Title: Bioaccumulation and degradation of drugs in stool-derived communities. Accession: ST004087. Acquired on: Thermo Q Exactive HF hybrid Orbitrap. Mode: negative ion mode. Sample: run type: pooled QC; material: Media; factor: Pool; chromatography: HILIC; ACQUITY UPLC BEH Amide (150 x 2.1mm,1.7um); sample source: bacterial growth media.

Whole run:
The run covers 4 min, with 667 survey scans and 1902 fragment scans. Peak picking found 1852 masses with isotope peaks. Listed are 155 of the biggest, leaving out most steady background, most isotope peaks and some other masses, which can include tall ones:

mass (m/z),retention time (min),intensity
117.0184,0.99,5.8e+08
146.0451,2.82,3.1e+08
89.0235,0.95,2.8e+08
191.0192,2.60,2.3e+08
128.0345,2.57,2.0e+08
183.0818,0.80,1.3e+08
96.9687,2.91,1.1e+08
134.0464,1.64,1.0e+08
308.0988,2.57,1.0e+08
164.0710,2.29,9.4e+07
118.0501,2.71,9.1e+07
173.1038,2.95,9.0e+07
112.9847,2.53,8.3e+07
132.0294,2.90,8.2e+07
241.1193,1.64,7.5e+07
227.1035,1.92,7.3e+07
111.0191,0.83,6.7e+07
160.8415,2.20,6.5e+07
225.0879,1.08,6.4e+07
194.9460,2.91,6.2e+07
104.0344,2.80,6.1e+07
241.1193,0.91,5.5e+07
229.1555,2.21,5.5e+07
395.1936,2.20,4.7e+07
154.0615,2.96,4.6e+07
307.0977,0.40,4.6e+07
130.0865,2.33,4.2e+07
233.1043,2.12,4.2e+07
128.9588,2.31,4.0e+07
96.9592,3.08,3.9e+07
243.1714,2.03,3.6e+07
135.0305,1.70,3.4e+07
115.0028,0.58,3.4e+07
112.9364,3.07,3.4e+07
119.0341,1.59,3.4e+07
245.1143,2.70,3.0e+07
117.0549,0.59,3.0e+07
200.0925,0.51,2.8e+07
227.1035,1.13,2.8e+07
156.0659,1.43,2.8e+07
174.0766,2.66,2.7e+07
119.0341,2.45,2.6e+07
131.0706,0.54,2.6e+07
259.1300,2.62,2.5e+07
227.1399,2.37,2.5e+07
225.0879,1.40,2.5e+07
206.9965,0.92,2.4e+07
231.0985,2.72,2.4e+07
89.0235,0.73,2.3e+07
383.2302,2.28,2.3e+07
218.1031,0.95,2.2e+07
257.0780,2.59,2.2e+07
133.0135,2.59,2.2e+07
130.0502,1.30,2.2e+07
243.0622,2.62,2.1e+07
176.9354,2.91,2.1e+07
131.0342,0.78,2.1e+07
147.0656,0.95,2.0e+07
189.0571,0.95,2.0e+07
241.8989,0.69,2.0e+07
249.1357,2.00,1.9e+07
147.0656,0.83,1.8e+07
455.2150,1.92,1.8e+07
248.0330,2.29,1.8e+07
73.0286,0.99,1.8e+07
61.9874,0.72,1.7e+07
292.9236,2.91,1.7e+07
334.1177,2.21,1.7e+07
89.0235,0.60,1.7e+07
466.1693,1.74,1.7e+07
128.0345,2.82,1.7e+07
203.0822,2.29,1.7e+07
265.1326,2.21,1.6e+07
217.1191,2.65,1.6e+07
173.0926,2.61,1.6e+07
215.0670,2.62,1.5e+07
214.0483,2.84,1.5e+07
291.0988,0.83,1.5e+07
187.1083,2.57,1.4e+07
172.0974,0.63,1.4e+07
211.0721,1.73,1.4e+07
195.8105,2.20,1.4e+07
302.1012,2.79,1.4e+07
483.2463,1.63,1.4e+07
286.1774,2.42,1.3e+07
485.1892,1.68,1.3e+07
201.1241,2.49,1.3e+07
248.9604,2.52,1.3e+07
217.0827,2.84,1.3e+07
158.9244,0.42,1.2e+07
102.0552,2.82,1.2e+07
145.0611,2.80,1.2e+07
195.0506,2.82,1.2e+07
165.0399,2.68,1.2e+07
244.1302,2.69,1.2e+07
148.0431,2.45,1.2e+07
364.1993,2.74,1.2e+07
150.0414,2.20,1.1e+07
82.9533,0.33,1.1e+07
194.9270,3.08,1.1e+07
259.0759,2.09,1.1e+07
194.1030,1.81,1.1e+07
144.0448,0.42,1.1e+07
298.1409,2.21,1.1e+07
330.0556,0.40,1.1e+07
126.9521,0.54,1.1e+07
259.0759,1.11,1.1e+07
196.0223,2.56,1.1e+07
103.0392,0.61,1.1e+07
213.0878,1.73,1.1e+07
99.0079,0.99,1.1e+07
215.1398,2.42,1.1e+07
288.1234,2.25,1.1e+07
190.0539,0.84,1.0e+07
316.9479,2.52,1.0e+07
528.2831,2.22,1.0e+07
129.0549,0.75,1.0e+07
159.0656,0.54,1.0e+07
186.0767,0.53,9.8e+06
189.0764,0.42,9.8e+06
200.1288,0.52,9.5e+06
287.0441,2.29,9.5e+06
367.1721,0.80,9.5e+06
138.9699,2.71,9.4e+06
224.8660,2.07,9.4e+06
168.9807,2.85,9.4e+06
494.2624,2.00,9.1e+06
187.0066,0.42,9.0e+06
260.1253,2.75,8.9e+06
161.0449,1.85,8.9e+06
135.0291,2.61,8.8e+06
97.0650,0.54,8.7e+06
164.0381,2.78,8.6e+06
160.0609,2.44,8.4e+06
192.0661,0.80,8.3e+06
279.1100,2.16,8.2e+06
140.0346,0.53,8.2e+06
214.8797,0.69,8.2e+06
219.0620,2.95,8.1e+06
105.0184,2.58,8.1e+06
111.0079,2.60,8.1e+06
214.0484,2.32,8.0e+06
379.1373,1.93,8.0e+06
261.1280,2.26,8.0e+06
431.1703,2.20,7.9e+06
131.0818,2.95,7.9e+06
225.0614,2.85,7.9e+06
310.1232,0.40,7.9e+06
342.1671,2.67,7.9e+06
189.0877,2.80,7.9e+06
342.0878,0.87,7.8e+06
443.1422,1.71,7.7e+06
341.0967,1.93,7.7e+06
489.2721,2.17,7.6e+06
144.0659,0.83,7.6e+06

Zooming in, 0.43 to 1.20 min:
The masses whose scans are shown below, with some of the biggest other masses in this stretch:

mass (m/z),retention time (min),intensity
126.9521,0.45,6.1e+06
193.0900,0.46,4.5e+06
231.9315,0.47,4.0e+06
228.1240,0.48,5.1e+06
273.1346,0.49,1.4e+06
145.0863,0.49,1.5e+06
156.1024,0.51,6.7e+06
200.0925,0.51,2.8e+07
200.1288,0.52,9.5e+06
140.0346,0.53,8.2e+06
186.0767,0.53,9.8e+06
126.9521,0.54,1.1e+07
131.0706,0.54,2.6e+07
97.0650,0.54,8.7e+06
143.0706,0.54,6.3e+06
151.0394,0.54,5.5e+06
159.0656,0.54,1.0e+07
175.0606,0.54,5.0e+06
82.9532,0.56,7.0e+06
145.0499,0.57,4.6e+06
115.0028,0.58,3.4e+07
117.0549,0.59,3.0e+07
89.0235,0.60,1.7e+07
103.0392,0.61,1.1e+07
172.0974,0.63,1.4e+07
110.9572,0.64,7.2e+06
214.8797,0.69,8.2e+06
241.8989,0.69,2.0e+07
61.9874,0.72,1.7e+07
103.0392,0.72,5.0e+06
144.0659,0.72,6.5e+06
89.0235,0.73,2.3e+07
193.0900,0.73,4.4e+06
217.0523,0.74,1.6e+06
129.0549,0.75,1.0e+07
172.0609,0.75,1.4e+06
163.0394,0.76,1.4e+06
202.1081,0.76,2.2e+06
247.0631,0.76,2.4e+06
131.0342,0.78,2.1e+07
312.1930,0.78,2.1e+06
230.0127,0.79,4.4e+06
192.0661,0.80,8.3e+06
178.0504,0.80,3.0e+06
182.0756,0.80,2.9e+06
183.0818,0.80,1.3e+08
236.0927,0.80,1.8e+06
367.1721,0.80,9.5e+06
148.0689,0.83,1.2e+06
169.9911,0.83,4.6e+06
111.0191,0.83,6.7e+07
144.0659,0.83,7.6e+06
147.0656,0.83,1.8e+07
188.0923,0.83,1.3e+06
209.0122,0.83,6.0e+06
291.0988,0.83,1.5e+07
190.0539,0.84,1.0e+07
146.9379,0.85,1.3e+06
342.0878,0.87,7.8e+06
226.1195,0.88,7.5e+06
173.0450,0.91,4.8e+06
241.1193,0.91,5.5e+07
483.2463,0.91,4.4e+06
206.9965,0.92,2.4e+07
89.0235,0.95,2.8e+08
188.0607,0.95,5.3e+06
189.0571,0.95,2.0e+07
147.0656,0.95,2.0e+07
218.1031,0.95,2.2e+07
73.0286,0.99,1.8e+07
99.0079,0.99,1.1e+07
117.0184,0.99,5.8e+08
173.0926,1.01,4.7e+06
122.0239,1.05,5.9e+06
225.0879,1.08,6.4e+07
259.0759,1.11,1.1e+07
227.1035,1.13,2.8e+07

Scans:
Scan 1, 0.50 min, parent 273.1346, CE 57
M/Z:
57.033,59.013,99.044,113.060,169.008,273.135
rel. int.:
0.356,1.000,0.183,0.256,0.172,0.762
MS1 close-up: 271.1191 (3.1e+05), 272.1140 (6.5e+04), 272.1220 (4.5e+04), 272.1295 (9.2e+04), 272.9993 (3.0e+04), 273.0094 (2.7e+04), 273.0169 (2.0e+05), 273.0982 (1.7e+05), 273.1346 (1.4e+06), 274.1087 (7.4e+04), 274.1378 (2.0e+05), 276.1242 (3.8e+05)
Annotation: Assigned product ions: 113.060 C6H9O2-, 59.013 C2H3O2-, 57.033 C3H5O-. Tentative composition C13H21O6-.
Possible structures for C13H22O6 [M-H]- (probability):
CCC(C(=O)O)C1CC(COC(C)=O)OC(C)(C)O1, p=0.10
something else, p=0.90

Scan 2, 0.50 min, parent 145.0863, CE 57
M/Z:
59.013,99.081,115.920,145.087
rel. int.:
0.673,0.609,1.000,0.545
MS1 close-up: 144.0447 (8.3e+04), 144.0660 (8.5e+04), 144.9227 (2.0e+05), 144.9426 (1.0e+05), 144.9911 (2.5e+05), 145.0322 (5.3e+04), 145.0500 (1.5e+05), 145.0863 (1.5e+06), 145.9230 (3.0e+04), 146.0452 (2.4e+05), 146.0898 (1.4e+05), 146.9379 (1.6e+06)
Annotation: Assigned product ions: 99.081 C6H11O-, 59.013 C2H3O2-. Ion formula C7H13O3-; adduct and structure open.

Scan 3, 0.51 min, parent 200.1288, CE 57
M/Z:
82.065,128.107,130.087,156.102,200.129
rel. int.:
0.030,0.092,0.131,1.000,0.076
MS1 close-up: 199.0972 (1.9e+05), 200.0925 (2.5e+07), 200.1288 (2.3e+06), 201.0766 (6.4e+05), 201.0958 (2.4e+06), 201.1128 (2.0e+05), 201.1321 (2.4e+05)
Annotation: Fragments: 156.102 C8H14NO2-, 130.087 C6H12NO2-, 128.107 C7H14NO-. Ion C10H18NO3-, likely [M-H]- of C10H19NO3; structure open. Class: Carboxylic acids and derivatives. The spectrum may be mixed.

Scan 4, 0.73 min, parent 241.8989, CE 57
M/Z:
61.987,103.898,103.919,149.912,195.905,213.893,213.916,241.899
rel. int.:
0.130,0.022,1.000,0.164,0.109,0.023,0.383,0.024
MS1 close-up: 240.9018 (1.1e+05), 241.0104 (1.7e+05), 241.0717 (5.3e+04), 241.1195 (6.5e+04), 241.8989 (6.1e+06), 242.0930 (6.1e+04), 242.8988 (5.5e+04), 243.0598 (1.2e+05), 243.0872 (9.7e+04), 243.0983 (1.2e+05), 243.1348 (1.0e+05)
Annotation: Likely inorganic or metal-containing ion.

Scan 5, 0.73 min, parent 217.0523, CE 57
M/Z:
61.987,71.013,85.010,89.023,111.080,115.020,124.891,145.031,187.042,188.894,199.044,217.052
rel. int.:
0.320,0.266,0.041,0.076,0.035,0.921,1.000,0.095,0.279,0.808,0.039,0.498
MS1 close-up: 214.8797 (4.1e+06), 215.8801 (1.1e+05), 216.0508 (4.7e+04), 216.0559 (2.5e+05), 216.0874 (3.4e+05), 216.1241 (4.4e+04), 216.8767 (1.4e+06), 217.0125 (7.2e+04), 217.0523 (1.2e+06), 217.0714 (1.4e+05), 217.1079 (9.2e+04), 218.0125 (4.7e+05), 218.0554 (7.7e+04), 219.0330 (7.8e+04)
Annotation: No annotation. The spectrum may be mixed.

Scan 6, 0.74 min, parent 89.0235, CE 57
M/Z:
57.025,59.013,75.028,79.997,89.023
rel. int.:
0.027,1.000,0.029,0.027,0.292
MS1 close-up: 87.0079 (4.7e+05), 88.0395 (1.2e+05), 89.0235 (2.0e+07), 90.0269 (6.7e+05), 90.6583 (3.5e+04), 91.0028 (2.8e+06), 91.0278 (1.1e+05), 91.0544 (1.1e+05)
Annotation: Tentative composition C3H5O3-.
Possible structures for C3H6O3 [M-H]- (probability):
3-hydroxypropionic acid, O=C(O)CCO, p=0.18
Methoxyacetic acid, COCC(=O)O, p=0.04
something else, p=0.78

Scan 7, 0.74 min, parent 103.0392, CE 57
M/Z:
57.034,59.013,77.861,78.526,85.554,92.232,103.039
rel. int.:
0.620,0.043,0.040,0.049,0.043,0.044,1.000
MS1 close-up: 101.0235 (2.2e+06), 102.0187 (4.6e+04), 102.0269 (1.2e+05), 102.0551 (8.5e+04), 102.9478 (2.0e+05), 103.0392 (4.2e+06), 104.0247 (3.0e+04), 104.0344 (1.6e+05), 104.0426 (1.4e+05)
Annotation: Fragment formulas: 59.013 C2H3O2-, 57.034 C3H5O-. Ion formula C4H7O3-; adduct and structure open.

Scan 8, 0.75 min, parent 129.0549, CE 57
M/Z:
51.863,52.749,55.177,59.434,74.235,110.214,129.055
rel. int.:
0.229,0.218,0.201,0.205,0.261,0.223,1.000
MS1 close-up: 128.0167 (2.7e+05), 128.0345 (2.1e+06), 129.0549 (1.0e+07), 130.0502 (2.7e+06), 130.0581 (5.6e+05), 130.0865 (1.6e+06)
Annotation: Tentative composition C6H9O3-. A better scan would help confirm this. Some main peaks are unassigned, so the spectrum may be mixed.

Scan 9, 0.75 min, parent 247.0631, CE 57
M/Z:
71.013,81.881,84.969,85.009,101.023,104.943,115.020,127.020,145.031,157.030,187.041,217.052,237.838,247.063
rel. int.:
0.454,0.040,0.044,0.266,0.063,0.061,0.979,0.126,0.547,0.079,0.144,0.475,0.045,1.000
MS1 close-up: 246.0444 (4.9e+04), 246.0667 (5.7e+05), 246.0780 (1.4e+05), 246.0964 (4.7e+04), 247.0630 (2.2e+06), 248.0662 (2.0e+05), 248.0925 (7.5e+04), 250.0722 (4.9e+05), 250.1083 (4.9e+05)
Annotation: Mass differences fit CH2O to 217.052, C2H4O2 to 187.041, C5H8O4 to 115.020, C6H10O5 to 85.009.

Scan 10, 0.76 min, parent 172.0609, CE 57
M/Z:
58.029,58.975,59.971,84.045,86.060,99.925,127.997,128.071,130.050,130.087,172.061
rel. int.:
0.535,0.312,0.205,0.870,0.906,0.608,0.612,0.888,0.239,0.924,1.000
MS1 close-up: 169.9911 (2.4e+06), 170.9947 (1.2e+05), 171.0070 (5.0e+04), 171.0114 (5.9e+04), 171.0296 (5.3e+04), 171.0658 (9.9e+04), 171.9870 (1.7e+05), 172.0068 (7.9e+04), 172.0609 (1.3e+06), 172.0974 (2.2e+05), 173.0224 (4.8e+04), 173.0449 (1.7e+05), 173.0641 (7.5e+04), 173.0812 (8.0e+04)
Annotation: Peaks explained: 128.071 C6H10NO2-, 86.060 C4H8NO-. Ion C7H10NO4-, likely [M-H]- of C7H11NO4; structure open.
Possible structures for C7H11NO4 [M-H]- (probability):
2-acetamido-5-oxopentanoic acid, CC(=O)NC(CCC=O)C(=O)O, p=0.19
CC(=O)C(=O)NCCCC(=O)O (in silico), p=0.05
something else, p=0.76

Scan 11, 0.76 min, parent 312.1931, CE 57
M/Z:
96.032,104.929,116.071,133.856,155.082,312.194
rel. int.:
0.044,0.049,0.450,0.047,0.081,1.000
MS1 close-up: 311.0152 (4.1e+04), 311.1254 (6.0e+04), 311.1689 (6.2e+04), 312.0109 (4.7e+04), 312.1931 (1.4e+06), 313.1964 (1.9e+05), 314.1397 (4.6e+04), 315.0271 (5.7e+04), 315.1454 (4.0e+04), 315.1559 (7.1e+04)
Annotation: Tentative composition C15H26N3O4-. A better scan would help confirm this.
Possible structures for C15H27N3O4 [M-H]- (probability):
CC(C)C(NC(=O)CCCCCC1NC(=O)NC1C)C(=O)O (in silico), p=0.05
Pro-Val-Val, CC(C)C(NC(=O)C(NC(=O)C1CCCN1)C(C)C)C(=O)O, p=0.05
Val-Pro-Val, CC(C)C(N)C(=O)N1CCCC1C(=O)NC(C(=O)O)C(C)C, p=0.04
something else, p=0.86

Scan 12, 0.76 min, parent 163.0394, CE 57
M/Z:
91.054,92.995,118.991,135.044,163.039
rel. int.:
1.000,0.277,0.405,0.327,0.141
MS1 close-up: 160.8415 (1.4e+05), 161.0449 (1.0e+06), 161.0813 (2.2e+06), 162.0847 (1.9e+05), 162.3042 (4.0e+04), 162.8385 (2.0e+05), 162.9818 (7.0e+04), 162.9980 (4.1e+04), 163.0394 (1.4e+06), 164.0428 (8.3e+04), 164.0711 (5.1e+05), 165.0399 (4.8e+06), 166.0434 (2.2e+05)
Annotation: Assigned ions: 135.044 C8H7O2-, 91.054 C7H7-. Ion C9H7O3-, likely [M-H]- of C9H8O3; structure open.
Possible structures for C9H8O3 [M-H]- (probability):
Phenylpyruvic acid, O=C(O)C(=O)Cc1ccccc1, p=0.14
3-ethenyl-4-[(Z)-prop-1-enyl]furan-2,5-dione, C=CC1=C(C=CC)C(=O)OC1=O, p=0.03
something else, p=0.83

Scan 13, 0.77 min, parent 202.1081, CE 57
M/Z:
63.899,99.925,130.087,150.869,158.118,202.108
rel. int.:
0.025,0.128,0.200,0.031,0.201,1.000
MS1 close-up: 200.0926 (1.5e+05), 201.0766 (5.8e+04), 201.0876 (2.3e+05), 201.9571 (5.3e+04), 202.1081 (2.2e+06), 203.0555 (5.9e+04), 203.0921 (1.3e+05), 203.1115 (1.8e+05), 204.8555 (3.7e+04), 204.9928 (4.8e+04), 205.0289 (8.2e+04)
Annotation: Assigned product ions: 158.118 C8H16NO2-, 130.087 C6H12NO2-. Ion C9H16NO4-, likely [M-H]- of C9H17NO4; structure open. Class: Carboxylic acids and derivatives.
Possible structures for C9H17NO4 [M-H]- (probability):
N-Lactoyl-leucine (N-Lac-Leu), CC(C)CC(NC(=O)C(C)O)C(=O)O, p=0.14
3-[2-carboxyethyl(propyl)amino]propanoic acid, CCCN(CCC(=O)O)CCC(=O)O, p=0.04
something else, p=0.82

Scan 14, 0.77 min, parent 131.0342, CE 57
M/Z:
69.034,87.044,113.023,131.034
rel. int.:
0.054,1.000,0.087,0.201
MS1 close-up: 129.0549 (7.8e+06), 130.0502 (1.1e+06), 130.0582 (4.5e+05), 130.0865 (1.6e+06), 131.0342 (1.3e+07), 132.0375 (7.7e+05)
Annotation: Fragment formulas: 113.023 C5H5O3-, 87.044 C4H7O2-, 69.034 C4H5O-. [M-H]- of C5H8O4; best candidate, uncertain: Glutaric acid, O=C(O)CCCC(=O)O.
Possible structures for C5H8O4 [M-H]- (probability):
Glutaric acid, O=C(O)CCCC(=O)O, p=0.65
Methylsuccinic acid, CC(CC(=O)O)C(=O)O, p=0.04
2-hydroxy-2-methyl-3-oxobutanoic acid, CC(=O)C(C)(O)C(=O)O, p=0.03
something else, p=0.28

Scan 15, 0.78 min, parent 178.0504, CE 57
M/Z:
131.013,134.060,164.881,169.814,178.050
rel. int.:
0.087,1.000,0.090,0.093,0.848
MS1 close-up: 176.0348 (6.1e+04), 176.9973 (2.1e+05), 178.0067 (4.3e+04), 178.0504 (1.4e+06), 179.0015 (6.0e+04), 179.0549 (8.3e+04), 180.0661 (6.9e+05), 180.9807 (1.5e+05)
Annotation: Tentative composition C9H8NO3-.
Possible structures for C9H9NO3 [M-H]- (probability):
4-Acetamidobenzoic acid, CC(=O)Nc1ccc(C(=O)O)cc1, p=0.36
something else, p=0.64

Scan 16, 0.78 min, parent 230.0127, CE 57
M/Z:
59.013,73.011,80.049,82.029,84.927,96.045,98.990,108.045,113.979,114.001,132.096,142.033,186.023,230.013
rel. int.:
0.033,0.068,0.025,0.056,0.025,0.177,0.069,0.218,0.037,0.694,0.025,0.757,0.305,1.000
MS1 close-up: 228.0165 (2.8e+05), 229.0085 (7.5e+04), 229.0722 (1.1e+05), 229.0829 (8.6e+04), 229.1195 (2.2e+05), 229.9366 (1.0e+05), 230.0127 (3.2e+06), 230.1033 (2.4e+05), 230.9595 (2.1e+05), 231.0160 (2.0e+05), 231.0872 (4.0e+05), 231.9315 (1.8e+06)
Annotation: Peaks explained: 142.033 C6H8NOS-, 114.001 C4H4NOS-. [M-H]- of C8H9NO5S; best candidate, uncertain: O=C(O)C1CSC2(C(=O)O)CCC(=O)N12.
Possible structures for C8H9NO5S [M-H]- (probability):
O=C(O)C1CSC2(C(=O)O)CCC(=O)N12, p=0.54
something else, p=0.46

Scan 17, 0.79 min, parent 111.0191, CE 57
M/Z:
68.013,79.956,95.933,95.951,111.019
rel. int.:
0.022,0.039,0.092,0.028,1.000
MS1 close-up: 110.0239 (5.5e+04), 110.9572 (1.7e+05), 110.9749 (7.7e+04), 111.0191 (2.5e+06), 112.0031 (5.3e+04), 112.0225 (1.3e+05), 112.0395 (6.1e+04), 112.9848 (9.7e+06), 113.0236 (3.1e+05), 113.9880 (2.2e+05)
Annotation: Tentative composition C4H3N2O2-.

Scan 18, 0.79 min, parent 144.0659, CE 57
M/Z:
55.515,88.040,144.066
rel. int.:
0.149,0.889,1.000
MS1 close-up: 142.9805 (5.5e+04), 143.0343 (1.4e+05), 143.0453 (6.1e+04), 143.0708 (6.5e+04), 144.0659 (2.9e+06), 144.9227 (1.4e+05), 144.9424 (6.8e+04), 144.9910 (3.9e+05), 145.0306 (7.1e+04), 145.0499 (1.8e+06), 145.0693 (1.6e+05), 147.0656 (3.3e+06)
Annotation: Ion C6H10NO3-, likely [M-H]- of C6H11NO3; structure open. A better scan would help confirm this.
Possible structures for C6H11NO3 [M-H]- (probability):
N-Propionylalanine, CCC(=O)NC(C)C(=O)O, p=0.07
3,4-dihydroxy-3,5-dimethylpyrrolidin-2-one, CC1NC(=O)C(C)(O)C1O, p=0.04
something else, p=0.89

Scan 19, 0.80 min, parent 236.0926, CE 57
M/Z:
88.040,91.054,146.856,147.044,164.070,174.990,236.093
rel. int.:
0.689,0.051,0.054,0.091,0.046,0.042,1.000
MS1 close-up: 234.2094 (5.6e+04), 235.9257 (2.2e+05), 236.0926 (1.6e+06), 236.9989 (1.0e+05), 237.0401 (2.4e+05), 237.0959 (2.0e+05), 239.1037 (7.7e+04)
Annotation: Assigned ions: 164.070 C9H10NO2-, 147.044 C9H7O2-, 91.054 C7H7-, 88.040 C3H6NO2-. Likely N-lactoyl-phenylalanine, CC(O)C(=O)NC(Cc1ccccc1)C(=O)O or a close isomer (C12H15NO4, [M-H]-). Class: Carboxylic acids and derivatives.
Possible structures for C12H15NO4 [M-H]- (probability):
N-lactoyl-phenylalanine, CC(O)C(=O)NC(Cc1ccccc1)C(=O)O, p=0.48
1-carboxyethylphenylalanine, CC(NC(Cc1ccccc1)C(=O)O)C(=O)O, p=0.11
2-[(2-methoxyacetyl)amino]-3-phenylpropanoic acid, COCC(=O)NC(Cc1ccccc1)C(=O)O, p=0.03
something else, p=0.38

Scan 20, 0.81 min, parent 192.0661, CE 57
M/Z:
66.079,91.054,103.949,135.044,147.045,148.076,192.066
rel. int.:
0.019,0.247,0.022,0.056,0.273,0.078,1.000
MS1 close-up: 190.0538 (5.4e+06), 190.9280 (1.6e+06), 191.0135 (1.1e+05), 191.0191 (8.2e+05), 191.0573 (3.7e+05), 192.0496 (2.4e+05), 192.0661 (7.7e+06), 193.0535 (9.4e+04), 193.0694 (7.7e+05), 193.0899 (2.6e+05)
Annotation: Assigned product ions: 147.045 C9H7O2-, 91.054 C7H7-. Likely N-Formyl-phenylalanine, O=CNC(Cc1ccccc1)C(=O)O (C10H11NO3, [M-H]-).
Possible structures for C10H11NO3 [M-H]- (probability):
N-Formyl-phenylalanine, O=CNC(Cc1ccccc1)C(=O)O, p=0.79
something else, p=0.21

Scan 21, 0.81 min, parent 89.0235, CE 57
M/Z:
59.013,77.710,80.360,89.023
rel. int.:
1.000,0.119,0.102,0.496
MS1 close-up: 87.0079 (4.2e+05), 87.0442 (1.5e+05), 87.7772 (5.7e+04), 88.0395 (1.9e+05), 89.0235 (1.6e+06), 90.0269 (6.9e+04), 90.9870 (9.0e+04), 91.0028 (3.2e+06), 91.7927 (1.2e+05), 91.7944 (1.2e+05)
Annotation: Tentative composition C3H5O3-. May be an in-source fragment.

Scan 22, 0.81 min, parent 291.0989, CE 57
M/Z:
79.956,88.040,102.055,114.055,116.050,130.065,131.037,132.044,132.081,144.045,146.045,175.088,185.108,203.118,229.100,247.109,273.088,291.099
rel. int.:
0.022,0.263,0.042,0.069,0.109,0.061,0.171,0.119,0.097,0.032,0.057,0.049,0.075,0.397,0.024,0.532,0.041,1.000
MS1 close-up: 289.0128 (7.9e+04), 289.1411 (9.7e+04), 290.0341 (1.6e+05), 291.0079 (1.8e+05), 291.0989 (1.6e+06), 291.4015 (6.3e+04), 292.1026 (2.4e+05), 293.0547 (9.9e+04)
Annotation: Assigned ions: 247.109 C13H15N2O3-, 203.118 C12H15N2O-. Tentative composition C14H15N2O5-.

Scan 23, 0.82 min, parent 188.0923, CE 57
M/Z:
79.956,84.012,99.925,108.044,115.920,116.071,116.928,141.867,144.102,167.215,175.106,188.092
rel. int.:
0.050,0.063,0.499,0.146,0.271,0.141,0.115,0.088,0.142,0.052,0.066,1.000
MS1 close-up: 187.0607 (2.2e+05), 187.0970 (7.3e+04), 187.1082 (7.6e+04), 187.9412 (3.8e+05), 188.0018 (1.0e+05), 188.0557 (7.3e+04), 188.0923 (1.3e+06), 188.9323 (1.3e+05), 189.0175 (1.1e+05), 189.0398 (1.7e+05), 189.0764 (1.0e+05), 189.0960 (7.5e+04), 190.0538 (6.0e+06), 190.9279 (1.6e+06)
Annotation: Peaks explained: 144.102 C7H14NO2-, 116.071 C5H10NO2-, 108.044 C6H6NO-. Ion C8H14NO4-, likely [M-H]- of C8H15NO4; structure open.

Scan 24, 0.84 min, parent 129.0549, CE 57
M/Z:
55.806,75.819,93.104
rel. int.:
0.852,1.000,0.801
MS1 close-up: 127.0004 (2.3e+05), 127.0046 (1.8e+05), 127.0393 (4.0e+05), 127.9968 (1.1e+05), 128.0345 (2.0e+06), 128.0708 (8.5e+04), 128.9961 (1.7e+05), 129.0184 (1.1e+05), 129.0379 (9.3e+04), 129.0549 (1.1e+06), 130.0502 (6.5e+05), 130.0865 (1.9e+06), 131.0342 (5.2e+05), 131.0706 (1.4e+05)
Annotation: Tentative composition C6H9O3-. A better scan would help confirm this. Some main peaks are unassigned, so the spectrum may be mixed.

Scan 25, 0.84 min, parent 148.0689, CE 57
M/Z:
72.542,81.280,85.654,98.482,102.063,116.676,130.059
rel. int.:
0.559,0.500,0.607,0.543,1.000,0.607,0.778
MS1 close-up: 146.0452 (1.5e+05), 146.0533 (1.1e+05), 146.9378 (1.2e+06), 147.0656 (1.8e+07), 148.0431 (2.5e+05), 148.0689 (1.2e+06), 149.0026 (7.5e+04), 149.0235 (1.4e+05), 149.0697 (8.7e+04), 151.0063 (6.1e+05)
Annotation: Tentative composition C6H11O4-. The selected precursor is its M+1 isotope peak.

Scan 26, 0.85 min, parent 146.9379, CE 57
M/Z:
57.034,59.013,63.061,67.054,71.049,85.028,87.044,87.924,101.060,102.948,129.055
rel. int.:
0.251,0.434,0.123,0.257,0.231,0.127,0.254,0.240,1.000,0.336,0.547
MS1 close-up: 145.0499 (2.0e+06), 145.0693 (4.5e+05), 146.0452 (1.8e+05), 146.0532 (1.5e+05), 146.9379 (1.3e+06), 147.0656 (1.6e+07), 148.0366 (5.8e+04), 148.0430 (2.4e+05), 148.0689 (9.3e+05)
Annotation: Likely inorganic or metal-containing ion. A better scan would help confirm this. The spectrum may be mixed.

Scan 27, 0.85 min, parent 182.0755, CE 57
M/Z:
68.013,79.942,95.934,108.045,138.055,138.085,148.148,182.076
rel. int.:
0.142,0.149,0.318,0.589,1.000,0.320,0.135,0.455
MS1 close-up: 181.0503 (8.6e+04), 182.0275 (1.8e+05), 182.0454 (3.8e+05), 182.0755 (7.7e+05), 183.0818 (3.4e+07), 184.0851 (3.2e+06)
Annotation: Mass differences fit CO2 to 138.085.

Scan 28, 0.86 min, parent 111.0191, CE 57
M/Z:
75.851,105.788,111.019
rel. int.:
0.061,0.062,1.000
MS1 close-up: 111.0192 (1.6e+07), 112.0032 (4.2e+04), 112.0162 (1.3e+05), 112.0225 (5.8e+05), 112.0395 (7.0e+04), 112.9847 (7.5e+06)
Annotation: Tentative composition C4H3N2O2-. A better scan would help confirm this.

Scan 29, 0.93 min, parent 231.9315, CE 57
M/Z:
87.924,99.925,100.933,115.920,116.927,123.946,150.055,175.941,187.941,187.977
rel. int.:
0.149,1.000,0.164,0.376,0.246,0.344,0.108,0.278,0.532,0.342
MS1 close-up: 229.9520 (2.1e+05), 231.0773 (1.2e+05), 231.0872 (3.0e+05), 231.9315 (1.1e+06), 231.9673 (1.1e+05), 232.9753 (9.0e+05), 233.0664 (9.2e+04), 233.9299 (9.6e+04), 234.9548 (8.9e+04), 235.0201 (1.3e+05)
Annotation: Likely inorganic or metal-containing ion.

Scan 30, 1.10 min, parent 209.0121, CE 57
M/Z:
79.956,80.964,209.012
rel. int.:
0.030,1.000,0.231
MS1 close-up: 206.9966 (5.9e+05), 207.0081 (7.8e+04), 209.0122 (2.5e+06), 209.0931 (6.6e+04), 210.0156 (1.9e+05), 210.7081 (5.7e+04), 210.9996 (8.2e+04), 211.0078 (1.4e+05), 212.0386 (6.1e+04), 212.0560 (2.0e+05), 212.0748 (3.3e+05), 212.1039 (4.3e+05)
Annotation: Ion C6H9O6S-, likely [M-H]- of C6H10O6S; structure open.

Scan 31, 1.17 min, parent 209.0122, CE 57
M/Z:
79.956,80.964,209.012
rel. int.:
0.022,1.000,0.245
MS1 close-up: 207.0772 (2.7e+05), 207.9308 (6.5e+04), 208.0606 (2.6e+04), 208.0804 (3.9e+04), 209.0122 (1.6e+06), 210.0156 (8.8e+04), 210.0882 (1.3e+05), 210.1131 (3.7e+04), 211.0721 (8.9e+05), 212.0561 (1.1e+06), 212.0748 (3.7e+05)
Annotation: Ion C6H9O6S-, likely [M-H]- of C6H10O6S; structure open.

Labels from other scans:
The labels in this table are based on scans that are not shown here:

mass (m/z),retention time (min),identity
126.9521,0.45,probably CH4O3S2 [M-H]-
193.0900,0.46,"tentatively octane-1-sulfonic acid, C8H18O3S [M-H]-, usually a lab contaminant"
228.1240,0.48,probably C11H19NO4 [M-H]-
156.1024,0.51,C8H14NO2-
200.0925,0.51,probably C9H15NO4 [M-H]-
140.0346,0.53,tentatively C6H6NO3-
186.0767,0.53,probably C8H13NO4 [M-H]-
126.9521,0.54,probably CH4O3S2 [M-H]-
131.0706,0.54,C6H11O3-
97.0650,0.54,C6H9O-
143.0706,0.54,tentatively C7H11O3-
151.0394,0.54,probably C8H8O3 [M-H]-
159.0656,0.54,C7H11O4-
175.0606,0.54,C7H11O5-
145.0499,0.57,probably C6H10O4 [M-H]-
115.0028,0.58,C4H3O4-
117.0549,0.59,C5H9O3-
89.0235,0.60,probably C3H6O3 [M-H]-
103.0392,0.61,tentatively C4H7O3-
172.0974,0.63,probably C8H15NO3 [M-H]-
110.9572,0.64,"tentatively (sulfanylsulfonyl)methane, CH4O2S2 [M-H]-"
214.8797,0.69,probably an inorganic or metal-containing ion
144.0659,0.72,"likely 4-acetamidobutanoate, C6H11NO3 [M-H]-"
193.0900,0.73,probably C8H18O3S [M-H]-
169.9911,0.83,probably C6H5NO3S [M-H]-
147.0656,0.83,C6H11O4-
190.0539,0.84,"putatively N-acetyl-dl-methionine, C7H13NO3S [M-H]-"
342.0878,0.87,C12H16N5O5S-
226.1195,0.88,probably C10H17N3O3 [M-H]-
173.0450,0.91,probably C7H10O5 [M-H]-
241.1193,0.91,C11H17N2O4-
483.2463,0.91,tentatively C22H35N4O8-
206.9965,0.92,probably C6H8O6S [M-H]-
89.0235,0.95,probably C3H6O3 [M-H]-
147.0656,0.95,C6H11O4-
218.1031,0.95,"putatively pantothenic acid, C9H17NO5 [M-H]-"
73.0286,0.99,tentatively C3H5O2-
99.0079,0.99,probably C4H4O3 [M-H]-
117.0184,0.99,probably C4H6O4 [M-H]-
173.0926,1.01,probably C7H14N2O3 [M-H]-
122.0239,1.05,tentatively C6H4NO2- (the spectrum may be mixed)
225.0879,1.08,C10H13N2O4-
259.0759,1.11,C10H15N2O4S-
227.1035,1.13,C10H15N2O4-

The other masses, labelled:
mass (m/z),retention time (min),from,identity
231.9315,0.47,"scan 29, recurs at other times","probably an inorganic or metal-containing ion (perhaps background, or a peak's tail)"
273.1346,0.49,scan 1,tentatively C13H21O6-
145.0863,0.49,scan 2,C7H13O3-
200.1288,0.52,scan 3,probably C10H19NO3 [M-H]- (the spectrum may be mixed)
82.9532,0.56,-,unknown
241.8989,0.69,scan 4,probably an inorganic or metal-containing ion
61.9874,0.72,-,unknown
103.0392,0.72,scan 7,C4H7O3-
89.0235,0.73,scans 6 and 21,tentatively C3H5O3-
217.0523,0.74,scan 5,unknown
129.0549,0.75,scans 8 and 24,tentatively C6H9O3- (the spectrum may be mixed)
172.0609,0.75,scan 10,probably C7H11NO4 [M-H]-
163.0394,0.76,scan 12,probably C9H8O3 [M-H]-
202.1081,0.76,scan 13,probably C9H17NO4 [M-H]-
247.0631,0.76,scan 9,unknown
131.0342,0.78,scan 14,"tentatively Glutaric acid, C5H8O4 [M-H]-"
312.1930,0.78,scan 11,tentatively C15H26N3O4-
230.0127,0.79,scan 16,"tentatively O=C(O)C1CSC2(C(=O)O)CCC(=O)N12, C8H9NO5S [M-H]-"
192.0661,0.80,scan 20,"likely N-Formyl-phenylalanine, C10H11NO3 [M-H]-"
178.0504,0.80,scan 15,tentatively C9H8NO3-
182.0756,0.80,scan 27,unknown
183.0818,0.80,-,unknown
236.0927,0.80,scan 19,"likely N-lactoyl-phenylalanine or an isomer, C12H15NO4 [M-H]-"
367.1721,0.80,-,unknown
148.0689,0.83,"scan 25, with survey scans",probably an isotope peak of 147.0656
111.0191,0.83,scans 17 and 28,tentatively C4H3N2O2-
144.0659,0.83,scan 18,probably C6H11NO3 [M-H]-
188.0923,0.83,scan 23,probably C8H15NO4 [M-H]-
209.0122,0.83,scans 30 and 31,probably C6H10O6S [M-H]-
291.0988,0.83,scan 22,tentatively C14H15N2O5-
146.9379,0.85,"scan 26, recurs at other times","probably an inorganic or metal-containing ion (perhaps background, or a peak's tail)"
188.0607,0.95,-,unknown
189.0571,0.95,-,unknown